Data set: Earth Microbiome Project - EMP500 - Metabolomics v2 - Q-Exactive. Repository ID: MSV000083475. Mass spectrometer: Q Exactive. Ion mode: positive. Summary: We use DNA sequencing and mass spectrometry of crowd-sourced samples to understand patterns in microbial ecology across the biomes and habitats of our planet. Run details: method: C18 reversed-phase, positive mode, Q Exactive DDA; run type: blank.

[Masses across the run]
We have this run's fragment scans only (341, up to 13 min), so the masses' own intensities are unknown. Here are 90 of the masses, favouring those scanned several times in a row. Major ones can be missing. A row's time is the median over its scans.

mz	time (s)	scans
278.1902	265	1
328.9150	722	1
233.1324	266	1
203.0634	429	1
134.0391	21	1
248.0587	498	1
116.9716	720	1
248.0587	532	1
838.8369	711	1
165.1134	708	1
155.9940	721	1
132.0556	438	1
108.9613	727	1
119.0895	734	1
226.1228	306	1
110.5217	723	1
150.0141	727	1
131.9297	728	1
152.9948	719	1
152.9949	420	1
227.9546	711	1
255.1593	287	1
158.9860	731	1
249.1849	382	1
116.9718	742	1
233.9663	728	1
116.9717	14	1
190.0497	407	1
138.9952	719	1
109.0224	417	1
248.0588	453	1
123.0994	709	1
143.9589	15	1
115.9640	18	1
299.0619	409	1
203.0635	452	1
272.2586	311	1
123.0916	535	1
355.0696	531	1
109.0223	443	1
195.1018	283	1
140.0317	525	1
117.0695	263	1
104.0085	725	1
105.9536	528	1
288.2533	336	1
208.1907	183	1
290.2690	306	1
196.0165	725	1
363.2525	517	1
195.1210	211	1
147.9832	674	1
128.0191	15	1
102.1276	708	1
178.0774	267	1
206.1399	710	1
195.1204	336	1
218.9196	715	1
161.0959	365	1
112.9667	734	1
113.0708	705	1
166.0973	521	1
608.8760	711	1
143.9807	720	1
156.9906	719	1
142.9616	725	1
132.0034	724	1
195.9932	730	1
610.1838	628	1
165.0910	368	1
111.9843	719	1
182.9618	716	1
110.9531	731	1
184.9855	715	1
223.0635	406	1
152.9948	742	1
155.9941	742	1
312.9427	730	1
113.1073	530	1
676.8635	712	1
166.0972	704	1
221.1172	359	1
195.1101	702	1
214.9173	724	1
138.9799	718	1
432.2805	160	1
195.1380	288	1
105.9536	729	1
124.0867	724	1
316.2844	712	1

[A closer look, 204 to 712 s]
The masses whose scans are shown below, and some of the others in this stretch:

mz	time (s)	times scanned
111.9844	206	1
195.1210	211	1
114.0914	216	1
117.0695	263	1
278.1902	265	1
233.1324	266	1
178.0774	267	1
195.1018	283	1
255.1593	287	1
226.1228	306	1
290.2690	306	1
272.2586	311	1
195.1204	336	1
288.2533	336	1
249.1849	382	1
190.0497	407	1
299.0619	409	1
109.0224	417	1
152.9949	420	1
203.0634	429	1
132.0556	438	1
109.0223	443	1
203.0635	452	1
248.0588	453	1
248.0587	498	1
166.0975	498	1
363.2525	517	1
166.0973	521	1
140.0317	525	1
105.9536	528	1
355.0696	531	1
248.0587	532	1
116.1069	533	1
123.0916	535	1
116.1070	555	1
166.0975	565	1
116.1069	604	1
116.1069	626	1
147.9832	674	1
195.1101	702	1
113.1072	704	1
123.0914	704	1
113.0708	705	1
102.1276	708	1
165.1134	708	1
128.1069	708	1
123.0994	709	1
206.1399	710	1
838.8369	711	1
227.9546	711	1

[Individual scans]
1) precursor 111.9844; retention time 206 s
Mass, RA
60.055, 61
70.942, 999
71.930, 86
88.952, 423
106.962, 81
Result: Reads as inorganic or metal-containing ion. (p = 0.80)

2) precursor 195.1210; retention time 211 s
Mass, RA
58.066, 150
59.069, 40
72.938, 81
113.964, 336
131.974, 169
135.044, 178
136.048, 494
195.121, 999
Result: Mass differences fit C3H9N to 136.048. No confident formula. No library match.

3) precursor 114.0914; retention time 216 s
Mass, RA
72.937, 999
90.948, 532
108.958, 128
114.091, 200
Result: Ion formula probably C6H12NO+. Much of the strong signal is not assigned to this ion.

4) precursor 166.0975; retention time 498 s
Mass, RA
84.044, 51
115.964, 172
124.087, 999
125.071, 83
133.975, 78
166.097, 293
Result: Ion C8H12N3O+, likely [M+H]+ of C8H11N3O; structure open. (p = 0.93).
Structure candidates for C8H11N3O [M+H]+, most likely first:
  CC(=O)Nc1ccc(C)c(N)n1 (in silico): 0.09
  CC(=O)Nc1cc(C)cc(N)n1 (in silico): 0.04
  CC(=O)Nc1nc(N)ccc1C (in silico): 0.04
  other: 0.83
Assigned peaks:
  84.044 C4H6NO+ (C4H6N2 lost)
  124.087 C6H10N3+ (C2H2O lost)
  125.071 C6H9N2O+ (C2H3N lost)
  166.097 C8H12N3O+ (precursor)

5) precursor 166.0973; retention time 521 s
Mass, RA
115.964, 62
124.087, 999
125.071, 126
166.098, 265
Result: Ion C8H12N3O+, likely [M+H]+ of C8H11N3O; structure open. (p = 0.93).
Structure candidates for C8H11N3O [M+H]+, most likely first:
  CC(=O)Nc1cc(C)cc(N)n1 (in silico): 0.06
  CC(=O)Nc1ccc(C)c(N)n1 (in silico): 0.03
  CC(=O)Nc1nc(N)ccc1C (in silico): 0.03
  other: 0.88
Assigned peaks:
  124.087 C6H10N3+ (C2H2O lost)
  125.071 C6H9N2O+ (C2H3N lost)
  166.098 C8H12N3O+ (precursor)

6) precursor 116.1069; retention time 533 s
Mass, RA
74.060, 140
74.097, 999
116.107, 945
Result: Ion formula C6H14NO+; adduct and structure open. (p = 0.99). Likely class: Carboxylic acids and derivatives.
Assigned peaks:
  74.060 C3H8NO+ (C3H6 lost)
  74.097 C4H12N+ (C2H2O lost)
  116.107 C6H14NO+ (precursor)

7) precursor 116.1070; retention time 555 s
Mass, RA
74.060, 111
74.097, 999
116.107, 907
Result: Ion formula C6H14NO+; adduct and structure open. (p = 1.00). Likely class: Carboxylic acids and derivatives.
Assigned peaks:
  74.060 C3H8NO+ (C3H6 lost)
  74.097 C4H12N+ (C2H2O lost)
  116.107 C6H14NO+ (precursor)

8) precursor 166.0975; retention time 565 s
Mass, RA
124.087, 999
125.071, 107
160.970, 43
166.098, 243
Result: Ion C8H12N3O+, likely [M+H]+ of C8H11N3O; structure open. (p = 0.93).
Structure candidates for C8H11N3O [M+H]+, most likely first:
  CC(=O)Nc1cc(C)cc(N)n1 (in silico): 0.07
  CC(=O)Nc1ccc(C)c(N)n1 (in silico): 0.04
  CC(=O)Nc1nc(N)ccc1C (in silico): 0.03
  other: 0.86
Assigned peaks:
  124.087 C6H10N3+ (C2H2O lost)
  125.071 C6H9N2O+ (C2H3N lost)
  166.098 C8H12N3O+ (precursor)

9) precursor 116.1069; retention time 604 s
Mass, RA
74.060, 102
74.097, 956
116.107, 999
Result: Ion formula C6H14NO+; adduct and structure open. (p = 1.00). Likely class: Carboxylic acids and derivatives.
Assigned peaks:
  74.060 C3H8NO+ (C3H6 lost)
  74.097 C4H12N+ (C2H2O lost)
  116.107 C6H14NO+ (precursor)

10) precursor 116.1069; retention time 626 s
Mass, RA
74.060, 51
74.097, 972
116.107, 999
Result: Ion formula C6H14NO+; adduct and structure open. (p = 1.00). Likely class: Carboxylic acids and derivatives.
Assigned peaks:
  74.060 C3H8NO+ (C3H6 lost)
  74.097 C4H12N+ (C2H2O lost)
  116.107 C6H14NO+ (precursor)

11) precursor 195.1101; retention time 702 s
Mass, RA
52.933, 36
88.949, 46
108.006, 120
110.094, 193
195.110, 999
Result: Ion C8H16N2NaO2+, likely [M+Na]+ of C8H16N2O2; structure open. (p = 0.90).
Assigned peaks:
  108.006 C3H3NNaO2+ (C5H13N lost)
  110.094 C5H13NNa+ (C3H3NO2 lost)
  195.110 C8H16N2NaO2+ (precursor)

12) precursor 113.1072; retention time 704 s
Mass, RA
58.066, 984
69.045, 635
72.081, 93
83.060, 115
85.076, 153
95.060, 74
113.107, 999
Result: Ion C6H13N2+, likely [M+H]+ of C6H12N2; structure open. (p = 0.81). Likely class: Organonitrogen compounds.
Structure candidates for C6H13N2 [M]+, most likely first:
  cyanomethyl-ethyl-dimethylazanium, CC[N+](C)(C)CC#N: 0.15
  other: 0.85
Assigned peaks:
  58.066 C3H8N+ (C3H5N lost)
  69.045 C3H5N2+ (C3H8 lost)
  72.081 C4H10N+ (C2H3N lost)
  83.060 C4H7N2+ (C2H6 lost)
  85.076 C4H9N2+ (C2H4 lost)
  113.107 C6H13N2+ (precursor)

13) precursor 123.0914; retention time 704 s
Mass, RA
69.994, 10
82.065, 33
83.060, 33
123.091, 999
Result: Ion formula C7H11N2+; adduct and structure open. (p = 0.99).
Assigned peaks:
  82.065 C5H8N+ (C2H3N lost)
  83.060 C4H7N2+ (C3H4 lost)
  123.091 C7H11N2+ (precursor)

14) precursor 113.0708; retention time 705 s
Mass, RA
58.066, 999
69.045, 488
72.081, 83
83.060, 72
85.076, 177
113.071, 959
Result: Ion formula C5H9N2O+; adduct and structure open. (p = 1.00).
Assigned peaks:
  58.066 C3H8N+ (C2HNO lost)
  69.045 C3H5N2+ (C2H4O lost)
  83.060 C4H7N2+ (CH2O lost)
  85.076 C4H9N2+ (CO lost)
  113.071 C5H9N2O+ (precursor)

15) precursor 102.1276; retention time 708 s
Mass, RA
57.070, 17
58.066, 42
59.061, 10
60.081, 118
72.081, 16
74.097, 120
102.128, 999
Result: Ion formula C6H16N+; adduct and structure open. (p = 1.00). Likely class: Organonitrogen compounds.
Assigned peaks:
  57.070 C4H9+ (C2H7N lost)
  58.066 C3H8N+ (C3H8 lost)
  60.081 C3H10N+ (C3H6 lost)
  72.081 C4H10N+ (C2H6 lost)
  74.097 C4H12N+ (C2H4 lost)
  102.128 C6H16N+ (precursor)

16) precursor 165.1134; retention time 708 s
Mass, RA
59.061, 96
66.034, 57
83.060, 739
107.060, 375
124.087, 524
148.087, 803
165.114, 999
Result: Ion formula C8H13N4+; adduct and structure open. (p = 1.00).
Assigned peaks:
  59.061 C2H7N2+
  66.034 C4H4N+ (C4H9N3 lost)
  83.060 C4H7N2+ (C4H6N2 lost)
  107.060 C6H7N2+ (C2H6N2 lost)
  124.087 C6H10N3+ (C2H3N lost)
  148.087 C8H10N3+ (NH3 lost)
  165.114 C8H13N4+ (precursor)

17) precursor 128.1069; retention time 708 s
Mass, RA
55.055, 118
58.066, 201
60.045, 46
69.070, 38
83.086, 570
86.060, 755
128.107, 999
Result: Ion formula C7H14NO+; adduct and structure open. (p = 1.00).
Assigned peaks:
  55.055 C4H7+ (C3H7NO lost)
  58.066 C3H8N+ (C4H6O lost)
  60.045 C2H6NO+ (C5H8 lost)
  69.070 C5H9+ (C2H5NO lost)
  83.086 C6H11+ (CH3NO lost)
  86.060 C4H8NO+ (C3H6 lost)
  128.107 C7H14NO+ (precursor)

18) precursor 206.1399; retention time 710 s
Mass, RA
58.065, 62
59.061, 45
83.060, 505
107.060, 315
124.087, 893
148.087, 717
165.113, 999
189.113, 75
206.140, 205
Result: Ion formula C10H16N5+; adduct and structure open. (p = 1.00).
Assigned peaks:
  58.065 C3H8N+
  59.061 C2H7N2+
  83.060 C4H7N2+
  107.060 C6H7N2+ (C4H9N3 lost)
  124.087 C6H10N3+ (C4H6N2 lost)
  148.087 C8H10N3+ (C2H6N2 lost)
  165.113 C8H13N4+ (C2H3N lost)
  189.113 C10H13N4+ (NH3 lost)
  206.140 C10H16N5+ (precursor)

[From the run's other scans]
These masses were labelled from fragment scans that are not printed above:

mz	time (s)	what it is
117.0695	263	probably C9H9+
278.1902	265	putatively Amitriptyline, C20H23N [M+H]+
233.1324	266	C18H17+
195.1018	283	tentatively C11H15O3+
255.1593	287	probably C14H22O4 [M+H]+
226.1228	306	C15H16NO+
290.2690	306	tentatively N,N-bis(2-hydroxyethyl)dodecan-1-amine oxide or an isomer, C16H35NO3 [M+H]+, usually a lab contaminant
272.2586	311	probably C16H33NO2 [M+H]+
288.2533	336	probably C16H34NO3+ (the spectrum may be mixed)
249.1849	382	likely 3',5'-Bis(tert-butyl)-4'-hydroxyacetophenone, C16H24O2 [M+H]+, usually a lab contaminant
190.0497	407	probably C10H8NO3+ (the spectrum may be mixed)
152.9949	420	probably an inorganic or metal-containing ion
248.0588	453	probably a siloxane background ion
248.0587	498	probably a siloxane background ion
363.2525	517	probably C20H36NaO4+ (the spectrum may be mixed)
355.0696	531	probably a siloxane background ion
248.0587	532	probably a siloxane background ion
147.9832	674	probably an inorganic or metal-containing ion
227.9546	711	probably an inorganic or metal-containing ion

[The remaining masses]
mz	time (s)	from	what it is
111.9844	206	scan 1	probably an inorganic or metal-containing ion
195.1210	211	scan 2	no label
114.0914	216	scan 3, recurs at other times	tentatively C6H12NO+ (the spectrum may be mixed) (perhaps background, or a peak's tail)
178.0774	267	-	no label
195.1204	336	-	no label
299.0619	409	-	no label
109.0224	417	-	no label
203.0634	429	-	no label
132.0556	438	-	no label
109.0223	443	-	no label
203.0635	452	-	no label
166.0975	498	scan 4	probably C8H11N3O [M+H]+
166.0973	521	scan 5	probably C8H11N3O [M+H]+
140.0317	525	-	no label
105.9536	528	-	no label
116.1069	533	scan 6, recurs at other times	C6H14NO+ (perhaps background, or a peak's tail)
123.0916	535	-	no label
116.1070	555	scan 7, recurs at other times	C6H14NO+ (perhaps background, or a peak's tail)
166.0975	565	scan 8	probably C8H11N3O [M+H]+
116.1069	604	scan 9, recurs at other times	C6H14NO+ (perhaps background, or a peak's tail)
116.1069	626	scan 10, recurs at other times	C6H14NO+ (perhaps background, or a peak's tail)
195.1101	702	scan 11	probably C8H16N2O2 [M+Na]+
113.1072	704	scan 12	probably C6H12N2 [M+H]+
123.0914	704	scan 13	C7H11N2+
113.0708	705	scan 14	C5H9N2O+
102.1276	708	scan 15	C6H16N+
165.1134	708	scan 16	C8H13N4+
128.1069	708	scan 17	C7H14NO+
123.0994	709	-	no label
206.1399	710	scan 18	C10H16N5+
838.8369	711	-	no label